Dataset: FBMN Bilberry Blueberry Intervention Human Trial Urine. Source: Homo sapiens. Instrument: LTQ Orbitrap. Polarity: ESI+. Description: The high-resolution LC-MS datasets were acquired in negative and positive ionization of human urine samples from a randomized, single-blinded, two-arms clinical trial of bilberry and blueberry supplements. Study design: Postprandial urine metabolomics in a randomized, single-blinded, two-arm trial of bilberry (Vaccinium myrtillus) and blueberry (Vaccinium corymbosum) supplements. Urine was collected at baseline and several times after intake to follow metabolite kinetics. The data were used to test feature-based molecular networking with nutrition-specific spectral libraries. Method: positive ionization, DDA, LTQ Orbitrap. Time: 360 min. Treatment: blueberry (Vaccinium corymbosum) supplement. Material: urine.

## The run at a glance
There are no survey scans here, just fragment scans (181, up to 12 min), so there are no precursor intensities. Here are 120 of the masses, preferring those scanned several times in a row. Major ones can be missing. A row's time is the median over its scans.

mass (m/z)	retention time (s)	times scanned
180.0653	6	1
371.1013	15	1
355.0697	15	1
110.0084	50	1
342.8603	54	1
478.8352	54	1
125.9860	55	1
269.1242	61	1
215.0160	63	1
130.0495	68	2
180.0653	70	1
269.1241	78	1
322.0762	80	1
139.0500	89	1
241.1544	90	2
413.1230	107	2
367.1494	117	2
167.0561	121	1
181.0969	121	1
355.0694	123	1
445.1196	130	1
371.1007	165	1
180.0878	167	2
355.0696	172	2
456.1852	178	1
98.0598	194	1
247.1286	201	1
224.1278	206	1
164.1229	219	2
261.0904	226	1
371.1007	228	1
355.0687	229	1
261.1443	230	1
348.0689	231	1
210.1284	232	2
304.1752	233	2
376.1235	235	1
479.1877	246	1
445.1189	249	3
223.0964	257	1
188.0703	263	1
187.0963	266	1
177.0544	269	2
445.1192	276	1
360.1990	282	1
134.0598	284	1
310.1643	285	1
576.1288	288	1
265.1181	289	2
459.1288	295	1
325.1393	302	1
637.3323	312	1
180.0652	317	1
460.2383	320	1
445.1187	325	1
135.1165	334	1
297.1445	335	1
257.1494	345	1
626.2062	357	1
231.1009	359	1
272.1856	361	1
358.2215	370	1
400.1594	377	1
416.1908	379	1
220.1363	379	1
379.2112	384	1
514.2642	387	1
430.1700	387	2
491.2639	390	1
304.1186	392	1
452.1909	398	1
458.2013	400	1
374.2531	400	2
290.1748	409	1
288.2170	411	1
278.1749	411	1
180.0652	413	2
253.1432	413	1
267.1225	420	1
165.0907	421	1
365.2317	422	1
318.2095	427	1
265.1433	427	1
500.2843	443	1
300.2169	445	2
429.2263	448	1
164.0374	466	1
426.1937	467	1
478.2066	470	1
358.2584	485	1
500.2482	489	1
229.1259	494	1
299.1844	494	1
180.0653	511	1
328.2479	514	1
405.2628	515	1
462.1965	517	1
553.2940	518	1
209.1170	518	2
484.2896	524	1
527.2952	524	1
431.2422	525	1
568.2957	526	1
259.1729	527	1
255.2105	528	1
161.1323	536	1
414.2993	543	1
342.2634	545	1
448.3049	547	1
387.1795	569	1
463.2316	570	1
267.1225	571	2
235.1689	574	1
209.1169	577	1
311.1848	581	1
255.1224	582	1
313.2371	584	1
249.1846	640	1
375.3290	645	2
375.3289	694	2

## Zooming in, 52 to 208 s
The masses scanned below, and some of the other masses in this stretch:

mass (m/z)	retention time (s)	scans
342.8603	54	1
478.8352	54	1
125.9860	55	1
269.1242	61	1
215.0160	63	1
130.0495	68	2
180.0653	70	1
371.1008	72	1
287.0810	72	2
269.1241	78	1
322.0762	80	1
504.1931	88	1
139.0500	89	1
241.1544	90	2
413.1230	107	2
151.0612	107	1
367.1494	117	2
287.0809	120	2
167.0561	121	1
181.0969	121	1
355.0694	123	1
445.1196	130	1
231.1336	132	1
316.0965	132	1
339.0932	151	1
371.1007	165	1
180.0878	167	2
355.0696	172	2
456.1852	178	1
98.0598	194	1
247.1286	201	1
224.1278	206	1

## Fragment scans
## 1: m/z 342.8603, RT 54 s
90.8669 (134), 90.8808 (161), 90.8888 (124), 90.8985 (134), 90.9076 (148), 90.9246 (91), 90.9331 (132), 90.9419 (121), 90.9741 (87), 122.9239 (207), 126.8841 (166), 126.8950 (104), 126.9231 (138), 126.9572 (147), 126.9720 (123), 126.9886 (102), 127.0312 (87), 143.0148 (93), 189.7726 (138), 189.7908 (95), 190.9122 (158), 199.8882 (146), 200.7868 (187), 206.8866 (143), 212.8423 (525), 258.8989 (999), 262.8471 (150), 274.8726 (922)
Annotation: Reads as inorganic or metal-containing ion.

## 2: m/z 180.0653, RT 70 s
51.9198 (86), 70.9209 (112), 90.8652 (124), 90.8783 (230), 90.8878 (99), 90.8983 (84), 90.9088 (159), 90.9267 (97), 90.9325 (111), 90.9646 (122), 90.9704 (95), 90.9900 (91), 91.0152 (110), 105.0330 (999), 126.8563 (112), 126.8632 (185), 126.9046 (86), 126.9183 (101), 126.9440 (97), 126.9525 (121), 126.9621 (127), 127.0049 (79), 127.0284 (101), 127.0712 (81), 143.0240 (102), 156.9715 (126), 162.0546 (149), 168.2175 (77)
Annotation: [M+H]+ of C9H9NO3; best candidate, uncertain: Hippuric acid, O=C(O)CNC(=O)c1ccccc1. Some main peaks are unassigned, so the spectrum may be mixed.

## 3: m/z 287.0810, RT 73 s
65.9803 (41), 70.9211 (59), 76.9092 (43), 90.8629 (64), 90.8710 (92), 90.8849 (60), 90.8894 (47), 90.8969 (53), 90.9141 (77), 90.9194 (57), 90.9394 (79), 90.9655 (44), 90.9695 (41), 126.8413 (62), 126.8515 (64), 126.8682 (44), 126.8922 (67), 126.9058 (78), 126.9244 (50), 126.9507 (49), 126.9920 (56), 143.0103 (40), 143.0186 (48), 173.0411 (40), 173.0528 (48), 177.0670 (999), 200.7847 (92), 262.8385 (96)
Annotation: Best ion formula, uncertain: C9H21O6P2+. This scan alone may not settle the call.
Fragment ions: 177.0670: C7H14O3P+
Ranked candidates for C9H20O6P2 [M+H]+: CCC1(COP(C)(=O)OC)COP(C)(=O)OC1: 24%; not listed: 76%

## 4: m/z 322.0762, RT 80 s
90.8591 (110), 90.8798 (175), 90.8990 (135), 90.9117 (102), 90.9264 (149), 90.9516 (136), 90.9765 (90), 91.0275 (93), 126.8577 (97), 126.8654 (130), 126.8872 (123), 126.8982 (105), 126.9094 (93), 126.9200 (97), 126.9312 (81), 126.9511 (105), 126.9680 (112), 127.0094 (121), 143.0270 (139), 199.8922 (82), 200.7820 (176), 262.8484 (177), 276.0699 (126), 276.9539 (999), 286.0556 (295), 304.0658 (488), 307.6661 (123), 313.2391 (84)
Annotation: The ion is C11H16NO10+. This scan alone may not settle the call. Some main peaks are unassigned, so the spectrum may be mixed.

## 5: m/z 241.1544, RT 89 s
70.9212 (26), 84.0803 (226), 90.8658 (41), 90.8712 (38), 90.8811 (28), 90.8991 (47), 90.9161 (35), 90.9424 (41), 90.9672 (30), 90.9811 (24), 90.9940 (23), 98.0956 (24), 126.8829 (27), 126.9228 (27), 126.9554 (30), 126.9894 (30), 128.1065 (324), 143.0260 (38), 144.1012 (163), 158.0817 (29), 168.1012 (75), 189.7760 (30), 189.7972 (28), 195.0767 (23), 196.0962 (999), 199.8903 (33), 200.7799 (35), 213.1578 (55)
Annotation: The ion is C12H21N2O3+. This scan alone may not settle the call.
Fragment ions: 196.0962: C10H14NO3+ (C2H7N lost); 168.1012: C9H14NO2+ (C3H7NO lost); 144.1012: C7H14NO2+ (C5H7NO lost); 128.1065: C7H14NO+; 84.0803: C5H10N+

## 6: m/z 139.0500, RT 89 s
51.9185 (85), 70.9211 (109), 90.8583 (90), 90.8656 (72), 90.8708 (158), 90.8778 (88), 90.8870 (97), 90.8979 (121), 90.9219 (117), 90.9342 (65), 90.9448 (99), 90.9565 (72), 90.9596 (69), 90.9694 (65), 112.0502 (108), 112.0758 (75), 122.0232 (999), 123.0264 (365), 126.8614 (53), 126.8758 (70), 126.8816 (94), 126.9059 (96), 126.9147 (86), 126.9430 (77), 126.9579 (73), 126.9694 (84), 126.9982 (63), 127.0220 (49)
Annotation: Ion C6H7N2O2+, likely [M+H]+ of C6H6N2O2; structure open.
Fragment ions: 122.0232: C6H4NO2+ (NH3 lost)
Ranked candidates for C6H6N2O2 [M+H]+: 6-aminonicotinic acid, Nc1ccc(C(=O)O)cn1: 35%; not listed: 65%

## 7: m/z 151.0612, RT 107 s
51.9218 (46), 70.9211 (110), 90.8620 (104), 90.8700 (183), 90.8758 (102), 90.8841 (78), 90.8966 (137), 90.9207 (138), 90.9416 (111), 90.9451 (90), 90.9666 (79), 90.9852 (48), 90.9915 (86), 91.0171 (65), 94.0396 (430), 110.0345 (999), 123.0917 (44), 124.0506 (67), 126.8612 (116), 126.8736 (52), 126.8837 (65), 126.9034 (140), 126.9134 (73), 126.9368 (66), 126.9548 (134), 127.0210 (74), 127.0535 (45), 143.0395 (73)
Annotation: The ion is C6H7N4O+.
Fragment ions: 124.0506: C5H6N3O+ (HCN lost); 110.0345: C4H4N3O+ (C2H3N lost); 94.0396: C4H4N3+ (C2H3NO lost)

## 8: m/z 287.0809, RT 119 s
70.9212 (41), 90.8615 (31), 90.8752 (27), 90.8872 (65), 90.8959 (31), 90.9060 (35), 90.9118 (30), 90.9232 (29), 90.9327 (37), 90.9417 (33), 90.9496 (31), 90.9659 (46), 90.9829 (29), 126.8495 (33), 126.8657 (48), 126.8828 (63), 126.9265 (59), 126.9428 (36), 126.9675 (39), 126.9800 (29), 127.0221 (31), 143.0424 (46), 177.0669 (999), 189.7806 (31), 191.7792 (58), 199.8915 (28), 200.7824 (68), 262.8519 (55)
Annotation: Best ion formula, uncertain: C9H21O6P2+. This scan alone may not settle the call.
Fragment ions: 177.0669: C7H14O3P+
Ranked candidates for C9H20O6P2 [M+H]+: CCC1(COP(C)(=O)OC)COP(C)(=O)OC1: 24%; not listed: 76%

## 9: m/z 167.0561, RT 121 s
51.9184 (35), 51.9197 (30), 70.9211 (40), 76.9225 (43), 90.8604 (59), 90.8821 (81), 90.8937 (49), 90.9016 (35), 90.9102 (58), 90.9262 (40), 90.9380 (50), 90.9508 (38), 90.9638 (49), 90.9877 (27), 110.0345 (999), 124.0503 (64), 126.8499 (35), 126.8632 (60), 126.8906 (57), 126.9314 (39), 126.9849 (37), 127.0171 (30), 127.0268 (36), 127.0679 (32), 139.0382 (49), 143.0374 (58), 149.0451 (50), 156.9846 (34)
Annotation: [M+H]+ of C6H6N4O2; best candidate, uncertain: 1-Methylxanthine, Cn1c(=O)[nH]c2nc[nH]c2c1=O.
Fragment ions: 149.0451: C6H5N4O+ (H2O lost); 124.0503: C5H6N3O+ (HNCO lost); 110.0345: C4H4N3O+ (C2H3NO lost)
Ranked candidates for C6H6N4O2 [M+H]+: 1-Methylxanthine, Cn1c(=O)[nH]c2nc[nH]c2c1=O: 56%; 5-hydroxy-4,7-dihydro-1H-imidazo[4,5-e][1,4]diazepin-8-one, O=C1NC=C(O)Nc2nc[nH]c21: 16%; 2,4-dihydro-1H-pyrimido[2,1-c][1,2,4]triazine-3,6-dione, O=C1Cn2c(nccc2=O)NN1: 7%; not listed: 21%

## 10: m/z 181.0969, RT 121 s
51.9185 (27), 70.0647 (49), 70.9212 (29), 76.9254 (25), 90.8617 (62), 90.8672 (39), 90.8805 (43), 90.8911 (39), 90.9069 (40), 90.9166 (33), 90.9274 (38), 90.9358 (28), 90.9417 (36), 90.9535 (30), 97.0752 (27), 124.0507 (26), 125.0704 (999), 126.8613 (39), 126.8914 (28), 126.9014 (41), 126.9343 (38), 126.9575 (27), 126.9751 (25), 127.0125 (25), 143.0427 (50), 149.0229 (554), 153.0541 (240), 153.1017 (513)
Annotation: Best ion formula, uncertain: C9H13N2O2+. This ion alone may not settle the call.
Fragment ions: 153.1017: C8H13N2O+ (CO lost); 125.0704: C6H9N2O+ (C3H4O lost); 70.0647: C4H8N+

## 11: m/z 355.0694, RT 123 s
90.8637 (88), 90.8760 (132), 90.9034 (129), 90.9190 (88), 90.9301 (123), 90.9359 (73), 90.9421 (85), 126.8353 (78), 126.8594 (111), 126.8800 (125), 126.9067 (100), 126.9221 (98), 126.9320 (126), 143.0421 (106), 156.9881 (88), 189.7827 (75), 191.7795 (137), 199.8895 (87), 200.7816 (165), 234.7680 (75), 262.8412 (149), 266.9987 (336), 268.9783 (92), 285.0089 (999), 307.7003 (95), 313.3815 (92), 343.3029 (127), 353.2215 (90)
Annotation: Reads as inorganic or metal-containing ion.

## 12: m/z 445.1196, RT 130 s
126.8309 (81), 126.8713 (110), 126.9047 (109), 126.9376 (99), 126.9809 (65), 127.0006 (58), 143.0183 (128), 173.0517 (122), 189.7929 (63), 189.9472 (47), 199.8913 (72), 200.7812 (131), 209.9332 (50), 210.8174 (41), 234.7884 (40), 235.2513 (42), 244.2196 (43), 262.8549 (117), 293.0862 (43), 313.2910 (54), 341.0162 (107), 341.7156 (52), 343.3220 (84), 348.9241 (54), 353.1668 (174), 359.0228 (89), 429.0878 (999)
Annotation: Reads as siloxane background ion. This scan alone may not settle the call.

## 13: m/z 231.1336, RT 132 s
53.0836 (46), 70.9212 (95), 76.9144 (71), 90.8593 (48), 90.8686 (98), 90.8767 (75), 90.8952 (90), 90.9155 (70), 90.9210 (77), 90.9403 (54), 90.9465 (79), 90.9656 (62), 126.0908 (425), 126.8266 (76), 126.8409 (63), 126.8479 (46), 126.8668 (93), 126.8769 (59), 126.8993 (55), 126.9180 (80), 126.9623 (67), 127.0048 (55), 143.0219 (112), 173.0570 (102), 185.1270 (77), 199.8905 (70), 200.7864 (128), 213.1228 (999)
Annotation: Ion C10H19N2O4+, likely [M+H]+ of C10H18N2O4; structure open.
Fragment ions: 213.1228: C10H17N2O3+ (H2O lost); 143.0219: C5H5NO4+•; 126.0908: C7H12NO+
Ranked candidates for C10H18N2O4 [M+H]+: CC(=O)NC1CN2CCC(O)C2C(O)C1O: 20%; 2-amino-4-morpholin-4-yl-6,8-dioxabicyclo[3.2.1]octan-3-ol, NC1C2COC(O2)C(N2CCOCC2)C1O: 7%; not listed: 73%

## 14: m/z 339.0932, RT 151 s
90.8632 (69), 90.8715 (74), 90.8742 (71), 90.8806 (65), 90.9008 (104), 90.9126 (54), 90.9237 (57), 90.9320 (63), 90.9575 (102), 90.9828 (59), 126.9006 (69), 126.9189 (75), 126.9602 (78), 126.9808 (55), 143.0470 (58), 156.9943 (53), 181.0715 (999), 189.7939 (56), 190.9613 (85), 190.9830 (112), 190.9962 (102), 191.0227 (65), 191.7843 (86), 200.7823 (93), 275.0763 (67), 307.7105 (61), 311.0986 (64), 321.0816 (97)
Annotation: Best ion formula, uncertain: C13H15N4O7+.
Fragment ions: 321.0816: C13H13N4O6+ (H2O lost); 311.0986: C12H15N4O6+ (CO lost); 275.0763: C12H11N4O4+ (CH2O2 + H2O lost); 181.0715: C7H9N4O2+

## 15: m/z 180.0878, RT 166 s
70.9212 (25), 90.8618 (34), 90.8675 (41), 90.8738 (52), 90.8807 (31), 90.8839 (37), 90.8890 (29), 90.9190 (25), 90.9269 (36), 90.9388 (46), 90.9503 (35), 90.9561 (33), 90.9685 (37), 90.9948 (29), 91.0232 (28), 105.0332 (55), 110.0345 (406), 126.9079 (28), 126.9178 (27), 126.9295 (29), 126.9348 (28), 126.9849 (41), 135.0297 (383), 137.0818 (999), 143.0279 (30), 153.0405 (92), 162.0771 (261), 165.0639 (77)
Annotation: [M+H]+ of C7H9N5O; best candidate, uncertain: CN(C)c1nc2nc[nH]c2c(=O)[nH]1.
Fragment ions: 162.0771: C7H8N5+ (H2O lost); 137.0818: C6H9N4+ (HNCO lost); 135.0297: C5H3N4O+ (C2H7N lost); 110.0345: C4H4N3O+ (C3H6N2 lost)
Ranked candidates for C7H9N5O [M+H]+: CN(C)c1nc2nc[nH]c2c(=O)[nH]1: 60%; 6-(dimethylamino)-3,7-dihydropurin-2-one, CN(C)c1nc(=O)[nH]c2nc[nH]c12: 4%; not listed: 36%

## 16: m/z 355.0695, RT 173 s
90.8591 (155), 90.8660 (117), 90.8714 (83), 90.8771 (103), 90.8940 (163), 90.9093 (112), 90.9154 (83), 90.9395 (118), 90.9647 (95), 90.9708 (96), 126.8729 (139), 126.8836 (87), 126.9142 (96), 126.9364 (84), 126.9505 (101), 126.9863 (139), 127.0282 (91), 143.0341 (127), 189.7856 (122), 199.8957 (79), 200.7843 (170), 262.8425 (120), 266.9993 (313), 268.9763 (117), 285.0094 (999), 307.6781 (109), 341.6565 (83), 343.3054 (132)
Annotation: Reads as inorganic or metal-containing ion.

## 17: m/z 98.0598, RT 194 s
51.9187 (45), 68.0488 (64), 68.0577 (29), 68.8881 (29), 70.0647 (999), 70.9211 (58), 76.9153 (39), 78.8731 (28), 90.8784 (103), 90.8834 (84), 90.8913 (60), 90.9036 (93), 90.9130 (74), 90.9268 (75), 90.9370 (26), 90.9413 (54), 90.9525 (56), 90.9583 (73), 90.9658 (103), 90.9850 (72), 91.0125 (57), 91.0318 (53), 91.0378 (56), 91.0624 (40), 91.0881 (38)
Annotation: Best ion formula, uncertain: C5H8NO+.
Fragment ions: 70.0647: C4H8N+ (CO lost); 68.0488: C4H6N+ (CH2O lost)

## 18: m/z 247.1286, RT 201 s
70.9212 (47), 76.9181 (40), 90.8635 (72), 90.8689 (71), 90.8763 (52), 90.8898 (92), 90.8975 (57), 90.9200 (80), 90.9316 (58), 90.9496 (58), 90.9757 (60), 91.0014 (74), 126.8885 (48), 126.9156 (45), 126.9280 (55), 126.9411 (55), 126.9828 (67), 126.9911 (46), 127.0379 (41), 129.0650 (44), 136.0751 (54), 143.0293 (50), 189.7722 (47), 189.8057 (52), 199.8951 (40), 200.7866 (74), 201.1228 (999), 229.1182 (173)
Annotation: Ion C10H19N2O5+, likely [M+H]+ of C10H18N2O5; structure open. Class: Carboxylic acids and derivatives.
Fragment ions: 229.1182: C10H17N2O4+ (H2O lost); 201.1228: C9H17N2O3+ (CH2O2 lost); 136.0751: C8H10NO+; 129.0650: C5H9N2O2+; 127.0379: C6H7O3+; 91.0014: C2H3O4+

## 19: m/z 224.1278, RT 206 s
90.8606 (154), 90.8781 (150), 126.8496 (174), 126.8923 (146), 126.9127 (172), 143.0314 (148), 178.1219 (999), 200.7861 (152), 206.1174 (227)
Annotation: The ion is C12H18NO3+.
Fragment ions: 206.1174: C12H16NO2+ (H2O lost); 178.1219: C11H16NO+ (CH2O2 lost)

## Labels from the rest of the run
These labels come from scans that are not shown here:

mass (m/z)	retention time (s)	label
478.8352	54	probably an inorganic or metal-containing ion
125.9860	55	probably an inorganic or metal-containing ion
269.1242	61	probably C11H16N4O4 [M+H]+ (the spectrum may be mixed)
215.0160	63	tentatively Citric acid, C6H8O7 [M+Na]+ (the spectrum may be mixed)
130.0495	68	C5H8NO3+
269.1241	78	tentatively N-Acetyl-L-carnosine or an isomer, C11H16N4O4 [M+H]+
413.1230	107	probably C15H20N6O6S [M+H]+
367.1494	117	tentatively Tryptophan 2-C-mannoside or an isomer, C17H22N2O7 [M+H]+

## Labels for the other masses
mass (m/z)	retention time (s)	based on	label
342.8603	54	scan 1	probably an inorganic or metal-containing ion
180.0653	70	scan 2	tentatively Hippuric acid, C9H9NO3 [M+H]+ (the spectrum may be mixed)
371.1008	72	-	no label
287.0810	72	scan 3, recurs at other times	tentatively C9H21O6P2+ (perhaps background, or a peak's tail)
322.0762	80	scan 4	probably C11H16NO10+ (the spectrum may be mixed)
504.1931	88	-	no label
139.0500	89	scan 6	probably C6H6N2O2 [M+H]+
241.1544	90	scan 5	probably C12H21N2O3+
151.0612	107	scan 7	C6H7N4O+
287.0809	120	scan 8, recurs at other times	tentatively C9H21O6P2+ (perhaps background, or a peak's tail)
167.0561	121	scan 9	tentatively 1-Methylxanthine, C6H6N4O2 [M+H]+
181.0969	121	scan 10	tentatively C9H13N2O2+
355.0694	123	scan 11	probably an inorganic or metal-containing ion
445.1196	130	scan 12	probably a siloxane background ion
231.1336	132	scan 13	probably C10H18N2O4 [M+H]+
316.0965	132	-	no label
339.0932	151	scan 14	tentatively C13H15N4O7+
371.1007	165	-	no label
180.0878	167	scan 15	tentatively CN(C)c1nc2nc[nH]c2c(=O)[nH]1, C7H9N5O [M+H]+
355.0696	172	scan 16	probably an inorganic or metal-containing ion
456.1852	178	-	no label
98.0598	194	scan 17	tentatively C5H8NO+
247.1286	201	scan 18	probably C10H18N2O5 [M+H]+
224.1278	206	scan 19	C12H18NO3+